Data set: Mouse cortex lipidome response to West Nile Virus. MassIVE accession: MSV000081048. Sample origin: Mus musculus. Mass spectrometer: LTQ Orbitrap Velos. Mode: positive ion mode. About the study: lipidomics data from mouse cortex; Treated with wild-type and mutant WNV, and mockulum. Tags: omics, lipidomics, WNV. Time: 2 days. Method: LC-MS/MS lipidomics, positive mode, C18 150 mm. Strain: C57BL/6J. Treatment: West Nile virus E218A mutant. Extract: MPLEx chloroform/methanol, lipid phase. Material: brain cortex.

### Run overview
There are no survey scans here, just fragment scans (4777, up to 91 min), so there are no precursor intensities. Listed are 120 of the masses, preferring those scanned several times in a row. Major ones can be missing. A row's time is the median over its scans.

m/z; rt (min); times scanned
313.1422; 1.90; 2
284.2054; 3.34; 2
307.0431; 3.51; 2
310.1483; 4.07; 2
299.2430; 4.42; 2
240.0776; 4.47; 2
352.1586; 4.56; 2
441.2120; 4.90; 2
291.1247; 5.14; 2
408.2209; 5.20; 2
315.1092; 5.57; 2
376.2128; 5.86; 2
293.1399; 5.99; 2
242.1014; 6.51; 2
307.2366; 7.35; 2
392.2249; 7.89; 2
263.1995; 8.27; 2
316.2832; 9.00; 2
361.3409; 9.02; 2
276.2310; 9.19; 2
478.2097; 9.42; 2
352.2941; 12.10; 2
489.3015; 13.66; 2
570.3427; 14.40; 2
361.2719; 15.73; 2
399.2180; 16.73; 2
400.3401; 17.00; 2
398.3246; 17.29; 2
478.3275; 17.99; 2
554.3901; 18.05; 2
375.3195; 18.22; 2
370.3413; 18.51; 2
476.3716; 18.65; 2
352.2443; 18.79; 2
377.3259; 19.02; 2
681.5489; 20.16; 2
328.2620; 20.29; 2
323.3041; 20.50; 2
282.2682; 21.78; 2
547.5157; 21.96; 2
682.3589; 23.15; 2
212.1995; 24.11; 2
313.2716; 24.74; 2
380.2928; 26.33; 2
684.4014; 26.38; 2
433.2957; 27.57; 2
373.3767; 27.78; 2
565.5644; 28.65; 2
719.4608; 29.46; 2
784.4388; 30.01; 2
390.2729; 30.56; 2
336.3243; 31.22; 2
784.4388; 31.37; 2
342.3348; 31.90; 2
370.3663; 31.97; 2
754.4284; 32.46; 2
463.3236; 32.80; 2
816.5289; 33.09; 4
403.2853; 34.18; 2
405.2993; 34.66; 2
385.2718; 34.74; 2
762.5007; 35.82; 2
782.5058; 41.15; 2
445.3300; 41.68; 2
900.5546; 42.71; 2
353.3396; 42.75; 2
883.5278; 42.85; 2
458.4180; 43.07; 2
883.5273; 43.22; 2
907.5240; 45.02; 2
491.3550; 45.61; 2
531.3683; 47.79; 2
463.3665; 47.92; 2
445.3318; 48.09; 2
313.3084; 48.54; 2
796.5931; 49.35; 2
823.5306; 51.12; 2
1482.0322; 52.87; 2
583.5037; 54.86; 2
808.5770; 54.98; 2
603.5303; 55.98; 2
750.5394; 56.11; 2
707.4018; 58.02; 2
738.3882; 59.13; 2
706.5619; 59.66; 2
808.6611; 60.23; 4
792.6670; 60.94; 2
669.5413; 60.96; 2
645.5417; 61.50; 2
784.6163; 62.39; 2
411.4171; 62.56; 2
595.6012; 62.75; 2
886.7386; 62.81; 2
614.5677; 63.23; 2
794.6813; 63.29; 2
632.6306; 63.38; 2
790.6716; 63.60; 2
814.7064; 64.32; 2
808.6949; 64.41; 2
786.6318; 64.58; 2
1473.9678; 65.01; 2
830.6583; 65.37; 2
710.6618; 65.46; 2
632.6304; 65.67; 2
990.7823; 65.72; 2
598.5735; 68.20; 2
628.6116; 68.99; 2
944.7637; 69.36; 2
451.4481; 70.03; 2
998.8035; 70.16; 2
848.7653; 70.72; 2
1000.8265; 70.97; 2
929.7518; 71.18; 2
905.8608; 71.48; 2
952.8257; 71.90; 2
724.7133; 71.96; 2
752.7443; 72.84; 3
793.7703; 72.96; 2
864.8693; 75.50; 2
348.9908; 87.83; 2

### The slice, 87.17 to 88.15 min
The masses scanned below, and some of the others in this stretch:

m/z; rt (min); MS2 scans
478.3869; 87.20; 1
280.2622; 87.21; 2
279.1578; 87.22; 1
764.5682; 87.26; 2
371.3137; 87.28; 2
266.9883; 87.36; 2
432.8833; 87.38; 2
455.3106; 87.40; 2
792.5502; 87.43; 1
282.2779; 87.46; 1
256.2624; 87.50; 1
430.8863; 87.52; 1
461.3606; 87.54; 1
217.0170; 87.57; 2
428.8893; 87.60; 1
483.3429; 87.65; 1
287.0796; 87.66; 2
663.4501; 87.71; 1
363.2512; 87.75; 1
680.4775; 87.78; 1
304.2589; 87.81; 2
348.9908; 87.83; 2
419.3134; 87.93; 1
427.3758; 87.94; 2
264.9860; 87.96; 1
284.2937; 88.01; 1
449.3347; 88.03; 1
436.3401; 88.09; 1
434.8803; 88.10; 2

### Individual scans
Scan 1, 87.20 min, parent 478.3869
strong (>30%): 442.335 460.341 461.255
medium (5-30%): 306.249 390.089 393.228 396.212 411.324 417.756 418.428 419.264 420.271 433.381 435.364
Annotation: Tentative composition C29H52NO4+. Some main peaks are unassigned, so the spectrum may be mixed.

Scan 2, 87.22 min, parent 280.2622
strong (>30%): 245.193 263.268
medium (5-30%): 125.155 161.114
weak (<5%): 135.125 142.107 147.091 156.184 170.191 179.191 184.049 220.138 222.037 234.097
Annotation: Composition C18H34NO+; not identified further. This scan alone may not settle the call. Some main peaks are unassigned, so the spectrum may be mixed.

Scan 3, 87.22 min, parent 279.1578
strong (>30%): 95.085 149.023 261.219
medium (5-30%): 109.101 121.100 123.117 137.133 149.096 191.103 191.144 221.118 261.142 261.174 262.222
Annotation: C16H23O4+; most likely C16H22O4 as [M+H]+. No structure assigned. Likely class: Benzene and substituted derivatives.
Fragment ions: 149.096 C10H13O+ | 149.023 C8H5O3+ | 137.133 C10H17+ | 123.117 C9H15+ | 121.100 C9H13+ | 109.101 C8H13+ | 95.085 C7H11+
Candidates for C16H22O4 [M+H]+, with the chance of each: Dibutyl phthalate, CCCCOC(=O)c1ccccc1C(=O)OCCCC (0.09) | Diisobutyl phthalate, CC(C)COC(=O)c1ccccc1C(=O)OCC(C)C (0.03) | other (0.88)

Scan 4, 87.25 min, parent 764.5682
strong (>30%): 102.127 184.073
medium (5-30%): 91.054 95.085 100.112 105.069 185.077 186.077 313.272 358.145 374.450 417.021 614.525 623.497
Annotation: Fragments with one fitting formula: 105.069 C8H9+, 102.127 C6H16N+, 100.112 C6H14N+, 95.085 C7H11+, 91.054 C7H7+.

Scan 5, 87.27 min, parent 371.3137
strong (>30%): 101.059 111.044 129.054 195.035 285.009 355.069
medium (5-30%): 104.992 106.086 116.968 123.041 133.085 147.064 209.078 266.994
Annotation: C22H43O4+; most likely C22H42O4 as [M+H]+. No structure assigned.

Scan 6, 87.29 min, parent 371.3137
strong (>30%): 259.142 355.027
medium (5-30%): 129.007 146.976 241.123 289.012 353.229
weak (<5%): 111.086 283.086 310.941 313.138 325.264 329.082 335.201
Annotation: Composition C22H43O4+; not identified further. This scan alone may not settle the call. Some main peaks are unassigned, so the spectrum may be mixed.

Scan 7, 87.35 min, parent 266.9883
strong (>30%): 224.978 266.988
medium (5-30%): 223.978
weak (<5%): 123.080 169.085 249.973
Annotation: Likely inorganic or metal-containing ion.

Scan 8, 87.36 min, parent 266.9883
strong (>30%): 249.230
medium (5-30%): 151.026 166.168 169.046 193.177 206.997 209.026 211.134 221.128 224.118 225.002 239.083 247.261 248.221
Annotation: Likely inorganic or metal-containing ion. This scan alone may not settle the call.

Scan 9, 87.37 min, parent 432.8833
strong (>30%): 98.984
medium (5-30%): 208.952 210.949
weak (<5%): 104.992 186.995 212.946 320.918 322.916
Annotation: Likely inorganic or metal-containing ion.

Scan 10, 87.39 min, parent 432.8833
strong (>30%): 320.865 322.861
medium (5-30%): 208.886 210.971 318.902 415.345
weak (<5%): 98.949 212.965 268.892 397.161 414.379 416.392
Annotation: Likely inorganic or metal-containing ion. This scan alone may not settle the call.

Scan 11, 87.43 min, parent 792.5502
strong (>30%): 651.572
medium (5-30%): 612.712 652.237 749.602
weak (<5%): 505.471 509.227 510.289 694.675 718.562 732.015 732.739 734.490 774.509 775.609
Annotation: Composition C45H79NO8P+; not identified further. Likely class: Glycerophospholipids. This scan alone may not settle the call.
Fragment ions: 651.572 C44H75O3+

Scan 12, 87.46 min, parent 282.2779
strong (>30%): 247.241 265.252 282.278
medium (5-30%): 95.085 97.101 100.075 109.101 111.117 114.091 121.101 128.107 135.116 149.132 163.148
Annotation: A weak lead: FA 18:1 amide, C18H35NO, [M+H]+.
Fragment ions: 282.278 precursor | 265.252 C18H33O+ | 247.241 C18H31+ | 149.132 C11H17+ | 135.116 C10H15+ | 128.107 C7H14NO+ | 121.101 C9H13+ | 114.091 C6H12NO+ | 111.117 C8H15+ | 109.101 C8H13+ | 100.075 C5H10NO+ | 97.101 C7H13+ | 95.085 C7H11+

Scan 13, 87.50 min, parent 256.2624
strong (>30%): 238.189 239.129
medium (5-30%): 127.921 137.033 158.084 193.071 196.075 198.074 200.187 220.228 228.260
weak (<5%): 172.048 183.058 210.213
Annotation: Tentative composition C16H34NO+. This scan alone may not settle the call. Some main peaks are unassigned, so the spectrum may be mixed.

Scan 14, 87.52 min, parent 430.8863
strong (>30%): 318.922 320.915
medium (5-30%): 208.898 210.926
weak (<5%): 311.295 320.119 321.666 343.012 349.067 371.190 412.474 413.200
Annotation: Likely inorganic or metal-containing ion.

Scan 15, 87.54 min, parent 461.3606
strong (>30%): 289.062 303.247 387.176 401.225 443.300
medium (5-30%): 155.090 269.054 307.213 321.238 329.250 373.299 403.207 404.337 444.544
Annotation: Tentative composition C29H49O4+. This scan alone may not settle the call. Some main peaks are unassigned, so the spectrum may be mixed.

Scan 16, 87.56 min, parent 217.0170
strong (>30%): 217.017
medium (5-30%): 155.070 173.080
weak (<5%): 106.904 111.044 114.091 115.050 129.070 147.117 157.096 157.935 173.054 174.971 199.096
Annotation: Fragments with one fitting formula: 111.044 C6H7O2+.

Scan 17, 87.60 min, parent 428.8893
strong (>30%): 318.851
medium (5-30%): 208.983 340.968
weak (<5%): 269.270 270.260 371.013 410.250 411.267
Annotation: Composition C9H16Cl6O4P+; not identified further. This scan alone may not settle the call. Some main peaks are unassigned, so the spectrum may be mixed.

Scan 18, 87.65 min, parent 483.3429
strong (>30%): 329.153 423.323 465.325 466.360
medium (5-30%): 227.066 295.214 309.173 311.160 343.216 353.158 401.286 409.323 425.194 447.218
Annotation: Tentative composition C29H48NaO4+. This ion alone may not settle the call.

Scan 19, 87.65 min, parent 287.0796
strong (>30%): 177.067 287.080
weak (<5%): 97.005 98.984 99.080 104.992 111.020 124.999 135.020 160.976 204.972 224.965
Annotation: Tentative composition C9H21O6P2+.
Fragment ions: 287.080 precursor | 177.067 C7H14O3P+ | 97.005 CH6O3P+
Candidates for C9H20O6P2 [M+H]+, with the chance of each: CCC1(COP(C)(=O)OC)COP(C)(=O)OC1 (0.29) | other (0.71)

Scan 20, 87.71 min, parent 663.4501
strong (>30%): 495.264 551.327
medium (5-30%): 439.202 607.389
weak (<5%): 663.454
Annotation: Likely Tris(2,4-di-tert-butylphenyl)phosphate, CC(C)(C)c1ccc(OP(=O)(Oc2ccc(C(C)(C)C)cc2C(C)(C)C)Oc2ccc(C(C)(C)C)cc2C(C)(C)C)c(C(C)(C)C)c1 (C42H63O4P, [M+H]+). Likely class: Organic phosphoric acids and derivatives.
Fragment ions: 663.454 precursor | 607.389 C38H56O4P+ | 551.327 C34H48O4P+ | 495.264 C30H40O4P+ | 439.202 C26H32O4P+
Candidates for C42H63O4P [M+H]+, with the chance of each: Tris(2,4-di-tert-butylphenyl)phosphate, CC(C)(C)c1ccc(OP(=O)(Oc2ccc(C(C)(C)C)cc2C(C)(C)C)Oc2ccc(C(C)(C)C)cc2C(C)(C)C)c(C(C)(C)C)c1 (0.80) | tris(3,5-ditert-butylphenyl) phosphate, CC(C)(C)c1cc(OP(=O)(Oc2cc(C(C)(C)C)cc(C(C)(C)C)c2)Oc2cc(C(C)(C)C)cc(C(C)(C)C)c2)cc(C(C)(C)C)c1 (0.04) | other (0.16)

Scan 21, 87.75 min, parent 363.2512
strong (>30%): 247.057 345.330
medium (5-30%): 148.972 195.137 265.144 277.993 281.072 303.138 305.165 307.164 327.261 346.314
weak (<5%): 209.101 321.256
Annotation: Tentative composition C22H35O4+. Some main peaks are unassigned, so the spectrum may be mixed.

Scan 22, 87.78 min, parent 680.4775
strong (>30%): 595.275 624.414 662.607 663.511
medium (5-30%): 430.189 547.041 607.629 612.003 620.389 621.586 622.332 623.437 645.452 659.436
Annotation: Tentative composition C42H67NO4P+. This ion alone may not settle the call. Some main peaks are unassigned, so the spectrum may be mixed.

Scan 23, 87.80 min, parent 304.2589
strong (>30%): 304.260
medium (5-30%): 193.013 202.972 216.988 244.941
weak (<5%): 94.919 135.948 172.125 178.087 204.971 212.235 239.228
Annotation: Composition C18H35NNaO+; not identified further. This ion alone may not settle the call.

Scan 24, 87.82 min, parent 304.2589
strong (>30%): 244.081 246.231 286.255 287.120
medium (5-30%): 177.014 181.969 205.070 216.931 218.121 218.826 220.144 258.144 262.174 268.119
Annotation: Composition C18H35NNaO+; not identified further. This ion alone may not settle the call. Some main peaks are unassigned, so the spectrum may be mixed.

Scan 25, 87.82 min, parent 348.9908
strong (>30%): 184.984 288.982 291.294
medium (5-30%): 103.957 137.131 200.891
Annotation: Likely inorganic or metal-containing ion.

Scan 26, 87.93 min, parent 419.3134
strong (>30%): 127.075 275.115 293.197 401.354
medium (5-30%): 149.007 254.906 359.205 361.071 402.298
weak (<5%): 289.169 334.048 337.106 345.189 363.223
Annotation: Tentative composition C26H43O4+. Some main peaks are unassigned, so the spectrum may be mixed.

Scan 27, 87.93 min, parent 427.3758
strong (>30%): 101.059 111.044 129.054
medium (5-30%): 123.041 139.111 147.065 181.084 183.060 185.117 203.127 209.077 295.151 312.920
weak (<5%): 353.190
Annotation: C26H51O4+; most likely C26H50O4 as [M+H]+. No structure assigned.
Fragment ions: 203.127 C10H19O4+ | 185.117 C10H17O3+ | 147.065 C6H11O4+ | 139.111 C9H15O+ | 129.054 C6H9O3+ | 111.044 C6H7O2+ | 101.059 C5H9O2+
Candidates for C26H50O4 [M+H]+, with the chance of each: bis(8-methylnonyl) hexanedioate, CC(C)CCCCCCCOC(=O)CCCCC(=O)OCCCCCCCC(C)C (0.21) | didecyl hexanedioate, CCCCCCCCCCOC(=O)CCCCC(=O)OCCCCCCCCCC (0.08) | bis(5-methyl-2-propan-2-ylhexyl) hexanedioate, CC(C)CCC(COC(=O)CCCCC(=O)OCC(CCC(C)C)C(C)C)C(C)C (0.03) | other (0.68)

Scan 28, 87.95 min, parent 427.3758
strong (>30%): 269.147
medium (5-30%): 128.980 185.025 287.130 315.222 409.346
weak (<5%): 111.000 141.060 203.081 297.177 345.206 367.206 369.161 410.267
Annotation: Composition C26H51O4+; not identified further. This scan alone may not settle the call. Some main peaks are unassigned, so the spectrum may be mixed.

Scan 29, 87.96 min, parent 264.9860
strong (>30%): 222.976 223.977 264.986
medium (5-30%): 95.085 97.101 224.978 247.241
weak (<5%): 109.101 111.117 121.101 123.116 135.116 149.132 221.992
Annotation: Losses from the precursor: C2H2O to 222.976.

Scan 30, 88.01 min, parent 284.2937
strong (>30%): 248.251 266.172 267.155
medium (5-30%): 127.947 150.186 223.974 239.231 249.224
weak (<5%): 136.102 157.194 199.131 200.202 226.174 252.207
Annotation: Tentative composition C18H38NO+.

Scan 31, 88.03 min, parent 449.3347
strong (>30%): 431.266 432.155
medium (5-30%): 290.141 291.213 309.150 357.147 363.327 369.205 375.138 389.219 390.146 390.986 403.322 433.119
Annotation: Tentative composition C26H45N2O4+. This scan alone may not settle the call.

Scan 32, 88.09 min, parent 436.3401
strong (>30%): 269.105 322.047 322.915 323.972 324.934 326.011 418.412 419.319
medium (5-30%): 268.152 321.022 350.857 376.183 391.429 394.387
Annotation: Tentative composition C26H46NO4+. Some main peaks are unassigned, so the spectrum may be mixed.

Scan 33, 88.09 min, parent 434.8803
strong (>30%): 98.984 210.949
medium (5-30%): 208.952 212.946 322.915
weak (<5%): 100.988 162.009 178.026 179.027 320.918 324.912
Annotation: Likely inorganic or metal-containing ion.

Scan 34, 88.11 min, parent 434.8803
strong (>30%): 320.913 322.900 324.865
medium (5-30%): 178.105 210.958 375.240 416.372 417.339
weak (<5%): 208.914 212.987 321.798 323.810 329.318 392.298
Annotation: Likely inorganic or metal-containing ion. This scan alone may not settle the call.

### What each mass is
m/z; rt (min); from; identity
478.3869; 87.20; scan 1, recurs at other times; tentatively C29H52NO4+ (the spectrum may be mixed) (perhaps background, or a peak's tail)
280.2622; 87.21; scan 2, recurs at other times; probably C18H34NO+ (the spectrum may be mixed) (perhaps background, or a peak's tail)
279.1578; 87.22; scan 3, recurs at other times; probably C16H22O4 [M+H]+ (perhaps background, or a peak's tail)
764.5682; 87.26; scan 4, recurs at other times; unknown (perhaps background, or a peak's tail)
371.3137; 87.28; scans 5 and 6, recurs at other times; probably C22H42O4 [M+H]+ (perhaps background, or a peak's tail)
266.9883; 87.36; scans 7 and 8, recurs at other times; probably an inorganic or metal-containing ion (perhaps background, or a peak's tail)
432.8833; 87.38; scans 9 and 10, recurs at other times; probably an inorganic or metal-containing ion (perhaps background, or a peak's tail)
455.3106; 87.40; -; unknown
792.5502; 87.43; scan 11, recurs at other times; probably C45H79NO8P+ (perhaps background, or a peak's tail)
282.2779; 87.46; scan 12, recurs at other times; tentatively FA 18:1 amide, C18H35NO [M+H]+, usually a lab contaminant (perhaps background, or a peak's tail)
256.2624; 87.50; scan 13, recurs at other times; tentatively C16H34NO+ (the spectrum may be mixed) (perhaps background, or a peak's tail)
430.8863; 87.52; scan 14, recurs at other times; probably an inorganic or metal-containing ion (perhaps background, or a peak's tail)
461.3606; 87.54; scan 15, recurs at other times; tentatively C29H49O4+ (the spectrum may be mixed) (perhaps background, or a peak's tail)
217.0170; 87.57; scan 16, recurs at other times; unknown (perhaps background, or a peak's tail)
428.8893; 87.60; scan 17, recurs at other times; probably C9H16Cl6O4P+ (the spectrum may be mixed) (perhaps background, or a peak's tail)
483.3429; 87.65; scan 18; tentatively C29H48NaO4+
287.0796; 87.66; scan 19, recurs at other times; tentatively C9H21O6P2+ (perhaps background, or a peak's tail)
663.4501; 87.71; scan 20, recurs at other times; likely Tris(2,4-di-tert-butylphenyl)phosphate, C42H63O4P [M+H]+, usually a lab contaminant (perhaps background, or a peak's tail)
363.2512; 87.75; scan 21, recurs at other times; tentatively C22H35O4+ (the spectrum may be mixed) (perhaps background, or a peak's tail)
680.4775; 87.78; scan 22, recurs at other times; tentatively C42H67NO4P+ (the spectrum may be mixed) (perhaps background, or a peak's tail)
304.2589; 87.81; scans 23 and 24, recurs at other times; probably C18H35NNaO+ (perhaps background, or a peak's tail)
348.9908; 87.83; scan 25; probably an inorganic or metal-containing ion
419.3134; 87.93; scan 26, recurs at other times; tentatively C26H43O4+ (the spectrum may be mixed) (perhaps background, or a peak's tail)
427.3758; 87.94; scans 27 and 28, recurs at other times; probably C26H50O4 [M+H]+ (perhaps background, or a peak's tail)
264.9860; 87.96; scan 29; unknown
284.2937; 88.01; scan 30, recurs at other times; tentatively C18H38NO+ (perhaps background, or a peak's tail)
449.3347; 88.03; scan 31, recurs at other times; tentatively C26H45N2O4+ (perhaps background, or a peak's tail)
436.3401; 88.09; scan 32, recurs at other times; tentatively C26H46NO4+ (the spectrum may be mixed) (perhaps background, or a peak's tail)
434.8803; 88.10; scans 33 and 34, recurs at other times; probably an inorganic or metal-containing ion (perhaps background, or a peak's tail)